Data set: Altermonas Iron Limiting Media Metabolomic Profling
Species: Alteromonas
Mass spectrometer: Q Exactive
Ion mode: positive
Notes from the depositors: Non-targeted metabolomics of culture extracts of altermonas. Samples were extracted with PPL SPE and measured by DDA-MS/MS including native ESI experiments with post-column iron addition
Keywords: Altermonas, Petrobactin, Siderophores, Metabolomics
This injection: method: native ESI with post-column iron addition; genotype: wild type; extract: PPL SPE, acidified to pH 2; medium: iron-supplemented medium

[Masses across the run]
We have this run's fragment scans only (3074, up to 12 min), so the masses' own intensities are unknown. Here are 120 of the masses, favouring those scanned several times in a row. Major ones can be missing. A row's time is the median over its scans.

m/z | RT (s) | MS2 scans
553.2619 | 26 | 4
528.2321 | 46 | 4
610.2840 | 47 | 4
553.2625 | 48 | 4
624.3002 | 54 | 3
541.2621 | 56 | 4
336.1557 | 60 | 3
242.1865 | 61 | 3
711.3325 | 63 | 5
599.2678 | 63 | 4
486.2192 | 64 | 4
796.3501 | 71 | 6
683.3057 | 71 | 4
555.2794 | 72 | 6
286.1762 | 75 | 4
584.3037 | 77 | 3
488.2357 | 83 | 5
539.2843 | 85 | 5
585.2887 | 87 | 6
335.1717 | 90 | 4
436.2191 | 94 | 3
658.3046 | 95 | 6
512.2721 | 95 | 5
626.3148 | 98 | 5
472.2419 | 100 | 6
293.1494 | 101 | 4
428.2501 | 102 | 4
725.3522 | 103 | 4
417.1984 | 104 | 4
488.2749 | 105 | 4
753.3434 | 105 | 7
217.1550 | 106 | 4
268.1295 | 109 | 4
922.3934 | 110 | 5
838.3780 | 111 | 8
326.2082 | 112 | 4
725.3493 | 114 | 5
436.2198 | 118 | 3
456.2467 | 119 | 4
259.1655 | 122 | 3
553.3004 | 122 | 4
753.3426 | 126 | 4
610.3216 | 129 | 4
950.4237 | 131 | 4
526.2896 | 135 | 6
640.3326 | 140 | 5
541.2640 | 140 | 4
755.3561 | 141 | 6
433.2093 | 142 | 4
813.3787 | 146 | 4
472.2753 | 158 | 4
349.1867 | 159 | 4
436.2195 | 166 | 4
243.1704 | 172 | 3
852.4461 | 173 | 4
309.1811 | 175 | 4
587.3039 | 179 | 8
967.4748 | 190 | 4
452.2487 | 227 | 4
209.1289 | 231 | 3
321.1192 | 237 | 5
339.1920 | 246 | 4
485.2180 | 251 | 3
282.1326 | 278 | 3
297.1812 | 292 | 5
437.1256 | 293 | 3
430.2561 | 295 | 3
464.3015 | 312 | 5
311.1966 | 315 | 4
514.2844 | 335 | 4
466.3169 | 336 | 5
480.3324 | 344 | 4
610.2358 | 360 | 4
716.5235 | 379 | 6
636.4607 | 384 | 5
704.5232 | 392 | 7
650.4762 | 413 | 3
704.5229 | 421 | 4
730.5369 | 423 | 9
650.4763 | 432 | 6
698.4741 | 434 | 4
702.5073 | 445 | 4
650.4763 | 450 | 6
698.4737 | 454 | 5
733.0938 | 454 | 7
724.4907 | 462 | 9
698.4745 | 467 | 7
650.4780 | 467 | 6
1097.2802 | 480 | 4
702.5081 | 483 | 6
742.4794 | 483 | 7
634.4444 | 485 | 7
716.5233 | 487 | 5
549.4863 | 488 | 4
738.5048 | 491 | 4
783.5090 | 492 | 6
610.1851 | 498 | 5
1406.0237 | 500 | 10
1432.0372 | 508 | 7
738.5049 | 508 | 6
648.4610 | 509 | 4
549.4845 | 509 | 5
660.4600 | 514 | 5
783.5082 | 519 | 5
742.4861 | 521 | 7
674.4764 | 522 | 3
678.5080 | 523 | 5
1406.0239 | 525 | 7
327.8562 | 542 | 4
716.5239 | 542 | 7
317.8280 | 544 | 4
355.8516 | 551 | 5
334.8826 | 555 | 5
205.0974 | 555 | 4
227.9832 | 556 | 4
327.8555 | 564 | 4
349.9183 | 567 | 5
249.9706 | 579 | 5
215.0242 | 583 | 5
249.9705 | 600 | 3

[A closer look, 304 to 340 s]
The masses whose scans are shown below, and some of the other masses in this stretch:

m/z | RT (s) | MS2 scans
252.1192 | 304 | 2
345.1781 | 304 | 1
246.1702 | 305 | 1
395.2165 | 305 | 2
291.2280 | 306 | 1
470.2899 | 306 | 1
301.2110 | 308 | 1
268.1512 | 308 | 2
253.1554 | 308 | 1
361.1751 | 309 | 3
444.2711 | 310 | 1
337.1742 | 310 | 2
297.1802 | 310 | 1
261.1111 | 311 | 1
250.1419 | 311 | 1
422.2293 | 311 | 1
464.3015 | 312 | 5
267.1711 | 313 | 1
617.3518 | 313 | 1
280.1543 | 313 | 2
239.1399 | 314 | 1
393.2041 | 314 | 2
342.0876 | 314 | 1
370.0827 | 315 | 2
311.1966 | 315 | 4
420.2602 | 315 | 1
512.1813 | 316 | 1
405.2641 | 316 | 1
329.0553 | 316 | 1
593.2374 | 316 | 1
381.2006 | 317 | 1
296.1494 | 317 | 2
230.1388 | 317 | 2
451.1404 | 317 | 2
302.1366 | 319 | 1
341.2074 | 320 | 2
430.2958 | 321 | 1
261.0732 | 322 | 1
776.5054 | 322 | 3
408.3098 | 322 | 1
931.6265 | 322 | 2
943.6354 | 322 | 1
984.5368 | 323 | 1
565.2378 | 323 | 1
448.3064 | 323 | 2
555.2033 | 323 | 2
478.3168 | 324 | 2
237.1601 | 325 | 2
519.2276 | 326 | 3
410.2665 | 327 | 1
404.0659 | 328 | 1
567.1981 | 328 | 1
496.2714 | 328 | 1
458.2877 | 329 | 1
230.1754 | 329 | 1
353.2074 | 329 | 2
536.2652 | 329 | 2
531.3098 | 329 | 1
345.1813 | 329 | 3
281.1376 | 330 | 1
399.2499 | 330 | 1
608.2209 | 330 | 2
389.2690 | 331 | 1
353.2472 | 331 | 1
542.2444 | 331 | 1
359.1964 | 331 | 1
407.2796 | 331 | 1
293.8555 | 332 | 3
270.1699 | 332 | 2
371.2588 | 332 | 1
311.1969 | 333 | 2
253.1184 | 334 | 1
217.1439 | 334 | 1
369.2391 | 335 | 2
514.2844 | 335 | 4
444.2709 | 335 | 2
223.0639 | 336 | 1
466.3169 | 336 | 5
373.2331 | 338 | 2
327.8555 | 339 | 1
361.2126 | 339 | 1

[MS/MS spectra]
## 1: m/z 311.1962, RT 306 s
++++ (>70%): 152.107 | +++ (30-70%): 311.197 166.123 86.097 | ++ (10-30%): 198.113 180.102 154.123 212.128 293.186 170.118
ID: Composition C16H27N2O4+; not identified further. Class: Carboxylic acids and derivatives.
Peak assignments:
- 311.197 precursor
- 293.186 C16H25N2O3+ (loss of H2O)
- 212.128 C11H18NO3+ (loss of C5H9NO)
- 198.113 C10H16NO3+
- 180.102 C10H14NO2+
- 170.118 C9H16NO2+
- 166.123 C10H16NO+
- 154.123 C9H16NO+
- 152.107 C9H14NO+
- 86.097 C5H12N+

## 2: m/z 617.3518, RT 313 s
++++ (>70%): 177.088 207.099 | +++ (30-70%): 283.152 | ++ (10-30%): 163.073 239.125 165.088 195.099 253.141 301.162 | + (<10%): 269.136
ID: Tentative composition C23H45N12O8+.
Peak assignments:
- 269.136 C10H17N6O3+
- 239.125 C9H15N6O2+
- 207.099 C8H11N6O+
- 195.099 C7H11N6O+
- 177.088 C7H9N6+
- 165.088 C6H9N6+
- 163.073 C6H7N6+
Possible structures for C23H44N12O8 [M+H]+ (probability):
- COCN(COC)c1nc(NCNc2nc(N(COC)COC)nc(N(COC)COC)n2)nc(N(COC)COC)n1, p=21%
- something else, p=79%

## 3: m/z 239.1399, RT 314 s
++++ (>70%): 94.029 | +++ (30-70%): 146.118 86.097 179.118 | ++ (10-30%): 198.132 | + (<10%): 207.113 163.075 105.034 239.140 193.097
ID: Tentative composition C12H19N2O3+.
Peak assignments:
- 239.140 precursor
- 207.113 C11H15N2O2+ (loss of CH4O)
- 179.118 C10H15N2O+ (loss of C2H4O2)
- 163.075 C10H11O2+ (loss of C2H8N2O)
- 146.118 C7H16NO2+ (loss of C5H3NO)
- 105.034 C7H5O+
- 94.029 C5H4NO+
- 86.097 C5H12N+

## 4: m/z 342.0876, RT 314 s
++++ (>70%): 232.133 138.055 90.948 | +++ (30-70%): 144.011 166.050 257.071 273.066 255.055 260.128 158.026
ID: Likely iron adduct ion: FeC13H22N2O5+.

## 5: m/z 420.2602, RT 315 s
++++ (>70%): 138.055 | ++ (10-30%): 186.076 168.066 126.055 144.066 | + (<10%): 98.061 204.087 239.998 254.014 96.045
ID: Likely formula C20H37NO8 ([M+H]+, ion C20H38NO8+).
Peak assignments:
- 204.087 C8H14NO5+
- 186.076 C8H12NO4+
- 168.066 C8H10NO3+
- 144.066 C6H10NO3+
- 138.055 C7H8NO2+
- 126.055 C6H8NO2+
- 98.061 C5H8NO+
- 96.045 C5H6NO+
Possible structures for C20H37NO8 [M+H]+ (probability):
- CC(=O)N(C(=O)CCCCCCCCCCCO)C1C(O)OC(CO)C(O)C1O (in silico), p=12%
- CC(=O)NC1C(OCCCCCCCCCCCC(=O)O)OC(CO)C(O)C1O (in silico), p=3%
- something else, p=85%

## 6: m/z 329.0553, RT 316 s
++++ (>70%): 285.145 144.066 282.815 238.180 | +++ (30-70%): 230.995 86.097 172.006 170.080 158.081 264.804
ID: Low-mass fragments fit 158.081 C7H12NO3+, 144.066 C6H10NO3+, 86.097 C5H12N+. No confident formula. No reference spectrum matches.

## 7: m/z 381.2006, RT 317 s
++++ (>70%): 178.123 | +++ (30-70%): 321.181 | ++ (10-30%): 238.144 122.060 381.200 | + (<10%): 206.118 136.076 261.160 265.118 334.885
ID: Tentative composition C17H30N2NaO6+. Another ion of the same compound would help confirm this.
Peak assignments:
- 381.200 precursor
- 321.181 C17H25N2O4+
- 261.160 C15H21N2O2+
- 238.144 C13H20NO3+
- 206.118 C12H16NO2+
- 178.123 C11H16NO+
- 136.076 C8H10NO+
- 122.060 C7H8NO+

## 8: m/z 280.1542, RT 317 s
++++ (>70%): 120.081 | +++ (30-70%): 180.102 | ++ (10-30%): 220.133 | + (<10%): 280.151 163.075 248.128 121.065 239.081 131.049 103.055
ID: Level 3: related to the [M+H]+ ion of 3-hydroxypentanoyl phenylalanine, CCC(O)CC(=O)NC(Cc1ccccc1)C(=O)O, with +CH2 (+14.0157 Da). (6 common, 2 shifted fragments) So [M+H]+ of C15H21NO4. Suggests one more CH2 (methylated form or homolog).
Peak assignments:
- 280.151 precursor
- 248.128 C14H18NO3+ (loss of CH4O)
- 220.133 C13H18NO2+ (loss of C2H4O2)
- 180.102 C10H14NO2+
- 163.075 C10H11O2+
- 131.049 C9H7O+
- 121.065 C8H9O+
- 120.081 C8H10N+
- 103.055 C8H7+

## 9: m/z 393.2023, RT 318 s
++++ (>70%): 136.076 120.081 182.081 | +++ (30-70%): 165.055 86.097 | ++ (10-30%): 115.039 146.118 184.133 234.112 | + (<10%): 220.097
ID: Likely formula C20H28N2O6 ([M+H]+, ion C20H29N2O6+). Class: Carboxylic acids and derivatives.
Peak assignments:
- 234.112 C13H16NO3+
- 220.097 C12H14NO3+
- 184.133 C10H18NO2+
- 182.081 C9H12NO3+
- 165.055 C9H9O3+
- 146.118 C7H16NO2+
- 136.076 C8H10NO+
- 120.081 C8H10N+
- 115.039 C5H7O3+
- 86.097 C5H12N+

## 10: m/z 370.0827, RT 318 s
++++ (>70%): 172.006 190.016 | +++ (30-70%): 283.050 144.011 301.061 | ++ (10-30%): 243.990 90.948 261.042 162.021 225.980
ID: Likely iron adduct ion: FeC14H22N2O6+.

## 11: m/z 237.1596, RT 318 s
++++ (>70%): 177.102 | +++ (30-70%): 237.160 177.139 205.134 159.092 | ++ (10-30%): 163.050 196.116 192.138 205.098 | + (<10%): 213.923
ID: Composition C13H21N2O2+; not identified further.
Peak assignments:
- 237.160 precursor
- 205.134 C12H17N2O+ (loss of CH4O)
- 192.138 C12H18NO+ (loss of CH3NO)
- 177.139 C11H17N2+ (loss of C2H4O2)
- 177.102 C10H13N2O+ (loss of C3H8O)
- 159.092 C10H11N2+

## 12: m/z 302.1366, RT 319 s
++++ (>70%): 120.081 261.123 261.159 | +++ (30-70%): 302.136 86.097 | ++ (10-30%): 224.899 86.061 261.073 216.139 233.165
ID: Composition C15H21NNaO4+; not identified further. Another ion of the same compound would help confirm this.

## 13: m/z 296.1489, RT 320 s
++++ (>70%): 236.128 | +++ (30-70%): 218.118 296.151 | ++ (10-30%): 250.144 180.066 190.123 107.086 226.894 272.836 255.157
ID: Composition C15H22NO5+; not identified further.
Peak assignments:
- 296.151 precursor
- 250.144 C14H20NO3+ (loss of CH2O2)
- 236.128 C13H18NO3+ (loss of C2H4O2)
- 218.118 C13H16NO2+ (loss of C2H6O3)
- 190.123 C12H16NO+
- 180.066 C9H10NO3+
- 107.086 C8H11+

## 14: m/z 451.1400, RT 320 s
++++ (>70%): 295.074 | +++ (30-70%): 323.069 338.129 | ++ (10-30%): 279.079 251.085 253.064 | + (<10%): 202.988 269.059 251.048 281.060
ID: No confident formula. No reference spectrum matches.

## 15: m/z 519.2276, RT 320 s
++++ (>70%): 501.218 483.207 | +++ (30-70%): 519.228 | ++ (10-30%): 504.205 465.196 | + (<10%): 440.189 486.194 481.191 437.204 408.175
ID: Losses from the precursor: H2O to 501.218, 2 H2O to 483.207, 3 H2O to 465.196. Tentative formulas, best first: C20H39O15+ 0.72. The first would be C20H38O15 as [M+H]+. Under C20H39O15+: fragment formulas: 501.218 C20H37O14+, 483.207 C20H35O13+, 465.196 C20H33O12+, 437.204 C19H33O11+. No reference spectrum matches.

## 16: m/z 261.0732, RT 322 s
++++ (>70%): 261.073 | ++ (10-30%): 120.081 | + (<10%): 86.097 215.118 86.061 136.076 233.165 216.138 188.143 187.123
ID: Low-mass fragments fit 86.061 C4H8NO+. Tentative formulas, best first: C10H17N2O2S2+ 0.16. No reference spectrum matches.

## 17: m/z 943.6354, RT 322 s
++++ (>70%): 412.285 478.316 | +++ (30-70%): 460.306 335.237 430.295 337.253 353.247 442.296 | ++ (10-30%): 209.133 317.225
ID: No confident formula. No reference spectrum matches.

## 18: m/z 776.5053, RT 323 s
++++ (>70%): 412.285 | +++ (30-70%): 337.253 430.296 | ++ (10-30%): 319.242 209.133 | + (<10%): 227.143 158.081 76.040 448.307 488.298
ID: Low-mass fragments fit 158.081 C7H12NO3+, 76.040 C2H6NO2+. No confident formula. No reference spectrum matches.

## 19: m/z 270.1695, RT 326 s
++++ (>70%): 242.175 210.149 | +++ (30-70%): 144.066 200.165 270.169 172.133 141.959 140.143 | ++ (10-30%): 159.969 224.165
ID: Tentative composition C14H24NO4+.
Peak assignments:
- 270.169 precursor
- 242.175 C13H24NO3+ (loss of CO)
- 224.165 C13H22NO2+ (loss of CH2O2)
- 210.149 C12H20NO2+ (loss of C2H4O2)
- 200.165 C11H22NO2+ (loss of C3H2O2)
- 172.133 C9H18NO2+ (loss of C5H6O2)
- 144.066 C6H10NO3+
- 140.143 C9H18N+

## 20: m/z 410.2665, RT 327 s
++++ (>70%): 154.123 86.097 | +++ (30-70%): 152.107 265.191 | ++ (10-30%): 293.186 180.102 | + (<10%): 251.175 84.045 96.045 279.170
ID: Tentative composition C21H36N3O5+. Another ion of the same compound would help confirm this.
Peak assignments:
- 293.186 C16H25N2O3+
- 279.170 C15H23N2O3+
- 265.191 C15H25N2O2+
- 251.175 C14H23N2O2+
- 180.102 C10H14NO2+
- 154.123 C9H16NO+
- 152.107 C9H14NO+
- 96.045 C5H6NO+
- 86.097 C5H12N+
- 84.045 C4H6NO+

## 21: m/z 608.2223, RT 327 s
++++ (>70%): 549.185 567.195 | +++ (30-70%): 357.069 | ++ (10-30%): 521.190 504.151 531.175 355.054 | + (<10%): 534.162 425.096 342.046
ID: Tentative formulas, best first: C29H35N3NaO10+ 0.12. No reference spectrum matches.

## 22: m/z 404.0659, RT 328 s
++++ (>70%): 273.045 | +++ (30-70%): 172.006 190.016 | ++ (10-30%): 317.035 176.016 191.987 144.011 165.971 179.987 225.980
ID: Likely iron adduct ion: FeC17H20N2O6+.

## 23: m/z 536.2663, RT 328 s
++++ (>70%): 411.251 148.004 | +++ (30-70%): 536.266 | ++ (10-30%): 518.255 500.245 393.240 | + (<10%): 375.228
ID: Likely CC(CCC(=O)NCCS(=O)(=O)O)C1CCC2C3C(O)CC4CC(=O)CCC4(C)C3CC(O)C12C or a close isomer (C26H43NO7S, [M+Na]+). Class: Steroids and steroid derivatives.
Peak assignments:
- 536.266 precursor
- 518.255 C26H41NNaO6S+ (loss of H2O)
- 411.251 C24H36NaO4+
Possible structures for C26H43NO7S [M+Na]+ (probability):
- CC(CCC(=O)NCCS(=O)(=O)O)C1CCC2C3C(O)CC4CC(=O)CCC4(C)C3CC(O)C12C, p=29%
- something else, p=71%

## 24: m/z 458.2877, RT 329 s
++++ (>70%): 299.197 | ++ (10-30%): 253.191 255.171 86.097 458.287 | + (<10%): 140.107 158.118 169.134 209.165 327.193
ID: Likely formula C22H39N3O7 ([M+H]+, ion C22H40N3O7+). Class: Carboxylic acids and derivatives.
Peak assignments:
- 458.287 precursor
- 327.193 C16H27N2O5+
- 299.197 C15H27N2O4+
- 255.171 C13H23N2O3+
- 253.191 C14H25N2O2+
- 209.165 C12H21N2O+
- 169.134 C9H17N2O+
- 158.118 C8H16NO2+
- 140.107 C8H14NO+
- 86.097 C5H12N+

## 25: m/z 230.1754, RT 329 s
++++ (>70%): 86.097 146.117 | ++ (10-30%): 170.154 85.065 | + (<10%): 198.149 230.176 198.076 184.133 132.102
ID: Likely formula C12H23NO3 ([M+H]+, ion C12H24NO3+).
Peak assignments:
- 230.176 precursor
- 198.149 C11H20NO2+ (loss of CH4O)
- 170.154 C10H20NO+ (loss of C2H4O2)
- 146.117 C7H16NO2+ (loss of C5H8O)
- 86.097 C5H12N+
- 85.065 C5H9O+
Possible structures for C12H23NO3 [M+H]+ (probability):
- methyl 4-methyl-2-(pentanoylamino)pentanoate, CCCCC(=O)NC(CC(C)C)C(=O)OC, p=10%
- something else, p=90%

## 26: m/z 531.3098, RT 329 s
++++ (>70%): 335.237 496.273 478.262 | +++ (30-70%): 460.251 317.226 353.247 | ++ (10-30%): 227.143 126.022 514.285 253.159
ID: Comes out with scan 23, and the two masses fit one molecule, C26H43NO7S, as [M+Na]+ there and [M+NH4]+ here. So this ion is probably C26H47N2O7S+.
Peak assignments:
- 514.285 C26H44NO7S+ (loss of NH3)
- 496.273 C26H42NO6S+ (loss of H2O + NH3)
- 478.262 C26H40NO5S+ (loss of 2 H2O + NH3)
- 460.251 C26H38NO4S+
- 227.143 C16H19O+
- 126.022 C2H8NO3S+

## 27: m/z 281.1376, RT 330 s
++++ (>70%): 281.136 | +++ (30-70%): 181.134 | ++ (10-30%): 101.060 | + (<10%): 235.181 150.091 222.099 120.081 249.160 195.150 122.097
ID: Low-mass fragments fit 150.091 C9H12NO+, 122.097 C8H12N+, 120.081 C8H10N+, 101.060 C5H9O2+. No confident formula. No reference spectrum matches.

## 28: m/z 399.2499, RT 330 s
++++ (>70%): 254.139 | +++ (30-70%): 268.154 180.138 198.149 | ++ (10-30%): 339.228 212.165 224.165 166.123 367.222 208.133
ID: Likely formula C20H34N2O6 ([M+H]+, ion C20H35N2O6+).
Peak assignments:
- 367.222 C19H31N2O5+ (loss of CH4O)
- 339.228 C18H31N2O4+ (loss of C2H4O2)
- 268.154 C14H22NO4+
- 254.139 C13H20NO4+
- 224.165 C13H22NO2+
- 212.165 C12H22NO2+
- 208.133 C12H18NO2+
- 198.149 C11H20NO2+
- 180.138 C11H18NO+
- 166.123 C10H16NO+

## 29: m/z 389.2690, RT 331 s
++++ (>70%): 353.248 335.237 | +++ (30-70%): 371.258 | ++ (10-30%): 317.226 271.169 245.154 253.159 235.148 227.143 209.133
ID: Composition C24H37O4+; not identified further.
Peak assignments:
- 371.258 C24H35O3+ (loss of H2O)
- 353.248 C24H33O2+ (loss of 2 H2O)
- 335.237 C24H31O+ (loss of 3 H2O)
- 317.226 C24H29+
- 271.169 C18H23O2+
- 245.154 C16H21O2+
- 227.143 C16H19O+
- 209.133 C16H17+

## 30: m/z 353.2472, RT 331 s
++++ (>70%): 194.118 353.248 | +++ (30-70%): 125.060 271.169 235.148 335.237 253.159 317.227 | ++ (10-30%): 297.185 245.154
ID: Composition C24H33O2+; not identified further. A better scan would help confirm this.
Peak assignments:
- 353.248 precursor
- 335.237 C24H31O+ (loss of H2O)
- 317.227 C24H29+ (loss of 2 H2O)
- 297.185 C20H25O2+ (loss of C4H8)
- 271.169 C18H23O2+ (loss of C6H10)
- 253.159 C18H21O+
- 245.154 C16H21O2+
- 235.148 C18H19+
- 125.060 C7H9O2+

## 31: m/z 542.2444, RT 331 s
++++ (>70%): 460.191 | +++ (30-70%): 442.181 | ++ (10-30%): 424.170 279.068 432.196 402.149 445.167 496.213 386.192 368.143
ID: Tentative formulas, best first: C35H32N3O3+ 0.12. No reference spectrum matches.

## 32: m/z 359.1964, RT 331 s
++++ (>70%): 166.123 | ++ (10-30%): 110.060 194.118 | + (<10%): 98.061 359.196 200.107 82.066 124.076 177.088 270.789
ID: Tentative formulas, best first: C20H27N2O4+ 0.86. The first would be C20H26N2O4 as [M+H]+. Under C20H27N2O4+: assigned product ions: 194.118 C11H16NO2+, 166.123 C10H16NO+, 110.060 C6H8NO+, 98.061 C5H8NO+. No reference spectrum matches.

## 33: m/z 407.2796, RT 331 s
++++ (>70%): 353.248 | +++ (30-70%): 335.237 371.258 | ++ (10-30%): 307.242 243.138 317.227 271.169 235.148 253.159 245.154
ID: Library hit: 3-alpha-7-beta-12-keto; C24H38O5; [M+H]+; CC(CCC(=O)O)C1CCC2C3C(O)CC4CC(O)CCC4(C)C3CC(=O)C12C.
Peak assignments:
- 371.258 C24H35O3+ (loss of 2 H2O)
- 353.248 C24H33O2+ (loss of 3 H2O)
- 335.237 C24H31O+
- 317.227 C24H29+
- 307.242 C23H31+
- 245.154 C16H21O2+

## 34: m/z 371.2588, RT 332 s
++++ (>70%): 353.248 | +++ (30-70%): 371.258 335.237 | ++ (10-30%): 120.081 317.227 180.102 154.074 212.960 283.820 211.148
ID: Appears at about the same time as scan 33, and together they fit one molecule, C24H38O5, as [M+H]+ there and [M+H-2H2O]+ here. From this scan alone: Losses from the precursor: H2O to 353.248, 2 H2O to 335.237, 3 H2O to 317.227. Tentative formulas, best first: C24H35O3+ 0.92. Under C24H35O3+: fragments: 353.248 C24H33O2+, 335.237 C24H31O+, 317.227 C24H29+, 211.148 C16H19+. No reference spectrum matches.

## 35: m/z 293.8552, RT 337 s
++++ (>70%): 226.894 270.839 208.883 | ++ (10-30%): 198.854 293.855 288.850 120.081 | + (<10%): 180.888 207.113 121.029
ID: Reads as inorganic or metal-containing ion.

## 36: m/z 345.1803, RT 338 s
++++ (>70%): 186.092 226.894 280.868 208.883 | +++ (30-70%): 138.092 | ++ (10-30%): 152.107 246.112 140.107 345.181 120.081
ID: Likely formula C19H24N2O4 ([M+H]+, ion C19H25N2O4+). Much of the strong signal is not assigned to this ion.

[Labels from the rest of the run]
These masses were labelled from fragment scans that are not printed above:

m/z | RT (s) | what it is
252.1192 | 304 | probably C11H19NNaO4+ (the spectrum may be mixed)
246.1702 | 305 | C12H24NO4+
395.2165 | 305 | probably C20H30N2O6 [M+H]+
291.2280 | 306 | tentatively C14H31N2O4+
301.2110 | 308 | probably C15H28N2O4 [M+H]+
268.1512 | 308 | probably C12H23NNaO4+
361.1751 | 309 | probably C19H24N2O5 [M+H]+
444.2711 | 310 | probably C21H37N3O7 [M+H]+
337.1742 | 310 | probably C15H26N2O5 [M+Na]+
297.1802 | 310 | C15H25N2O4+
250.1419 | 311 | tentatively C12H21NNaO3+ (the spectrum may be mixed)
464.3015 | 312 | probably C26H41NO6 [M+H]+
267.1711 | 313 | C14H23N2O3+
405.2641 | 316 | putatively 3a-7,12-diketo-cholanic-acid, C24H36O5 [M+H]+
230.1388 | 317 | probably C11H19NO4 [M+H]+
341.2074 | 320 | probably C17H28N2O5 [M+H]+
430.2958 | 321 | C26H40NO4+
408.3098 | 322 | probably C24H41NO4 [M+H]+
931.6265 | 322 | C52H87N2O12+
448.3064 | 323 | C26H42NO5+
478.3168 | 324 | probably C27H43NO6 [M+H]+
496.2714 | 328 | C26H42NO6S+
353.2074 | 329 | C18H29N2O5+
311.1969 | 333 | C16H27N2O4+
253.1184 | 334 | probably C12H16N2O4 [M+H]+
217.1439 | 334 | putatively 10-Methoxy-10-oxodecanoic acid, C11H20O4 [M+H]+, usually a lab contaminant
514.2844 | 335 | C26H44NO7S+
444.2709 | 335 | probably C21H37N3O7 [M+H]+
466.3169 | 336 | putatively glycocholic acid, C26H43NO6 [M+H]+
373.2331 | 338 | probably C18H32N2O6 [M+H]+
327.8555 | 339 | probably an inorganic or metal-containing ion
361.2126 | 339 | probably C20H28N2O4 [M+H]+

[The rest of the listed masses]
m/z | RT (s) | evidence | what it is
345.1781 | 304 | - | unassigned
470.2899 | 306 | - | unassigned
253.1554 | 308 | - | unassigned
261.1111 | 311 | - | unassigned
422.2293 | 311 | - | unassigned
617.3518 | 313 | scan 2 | tentatively C23H45N12O8+
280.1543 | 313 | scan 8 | probably C15H21NO4 [M+H]+
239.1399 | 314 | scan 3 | tentatively C12H19N2O3+
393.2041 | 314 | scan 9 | probably C20H28N2O6 [M+H]+
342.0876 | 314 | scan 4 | probably an iron adduct ion
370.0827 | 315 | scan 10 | probably an iron adduct ion
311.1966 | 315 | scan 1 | C16H27N2O4+
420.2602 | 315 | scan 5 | probably C20H37NO8 [M+H]+
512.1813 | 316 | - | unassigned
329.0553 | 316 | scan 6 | unassigned
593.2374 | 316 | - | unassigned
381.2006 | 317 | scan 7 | tentatively C17H30N2NaO6+
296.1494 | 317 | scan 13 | C15H22NO5+
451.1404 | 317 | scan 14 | unassigned
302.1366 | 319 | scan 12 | probably C15H21NNaO4+
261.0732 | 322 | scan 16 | unassigned
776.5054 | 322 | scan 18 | unassigned
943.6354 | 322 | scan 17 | unassigned
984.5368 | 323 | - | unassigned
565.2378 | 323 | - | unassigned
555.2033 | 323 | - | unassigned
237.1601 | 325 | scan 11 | C13H21N2O2+
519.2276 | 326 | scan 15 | unassigned
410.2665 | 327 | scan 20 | tentatively C21H36N3O5+
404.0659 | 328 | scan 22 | probably an iron adduct ion
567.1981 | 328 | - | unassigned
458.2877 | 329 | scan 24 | probably C22H39N3O7 [M+H]+
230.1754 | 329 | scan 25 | probably C12H23NO3 [M+H]+
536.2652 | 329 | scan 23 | likely CC(CCC(=O)NCCS(=O)(=O)O)C1CCC2C3C(O)CC4CC(=O)CCC4(C)C3CC(O)C12C or an isomer, C26H43NO7S [M+Na]+
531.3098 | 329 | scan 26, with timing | probably [M+NH4]+ of the molecule that gives 536.2652 (C26H43NO7S)
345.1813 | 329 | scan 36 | probably C19H24N2O4 [M+H]+ (the spectrum may be mixed)
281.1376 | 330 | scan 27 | unassigned
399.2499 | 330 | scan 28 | probably C20H34N2O6 [M+H]+
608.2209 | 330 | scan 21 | unassigned
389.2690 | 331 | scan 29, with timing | probably [M+H-H2O]+ of the molecule that gives 407.2796 (putatively 3-alpha-7-beta-12-keto)
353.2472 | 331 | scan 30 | probably C24H33O2+
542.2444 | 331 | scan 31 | unassigned
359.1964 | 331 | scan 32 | unassigned
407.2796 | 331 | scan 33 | putatively 3-alpha-7-beta-12-keto, C24H38O5 [M+H]+
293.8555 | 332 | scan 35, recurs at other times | probably an inorganic or metal-containing ion (perhaps background, or a peak's tail)
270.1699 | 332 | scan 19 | tentatively C14H24NO4+
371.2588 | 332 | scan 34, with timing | probably [M+H-2H2O]+ of the molecule that gives 407.2796 (putatively 3-alpha-7-beta-12-keto)
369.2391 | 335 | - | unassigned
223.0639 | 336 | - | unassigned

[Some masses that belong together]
- At 329 s, 2 masses probably come from one molecule, likely CC(CCC(=O)NCCS(=O)(=O)O)C1CCC2C3C(O)CC4CC(=O)CCC4(C)C3CC(O)C12C or an isomer (C26H43NO7S): 536.2652 [M+Na]+ and 531.3098 [M+NH4]+.
- At 331 s, 3 masses probably come from one molecule, putatively 3-alpha-7-beta-12-keto (C24H38O5): 407.2796 [M+H]+, 389.2690 [M+H-H2O]+ and 371.2588 [M+H-2H2O]+.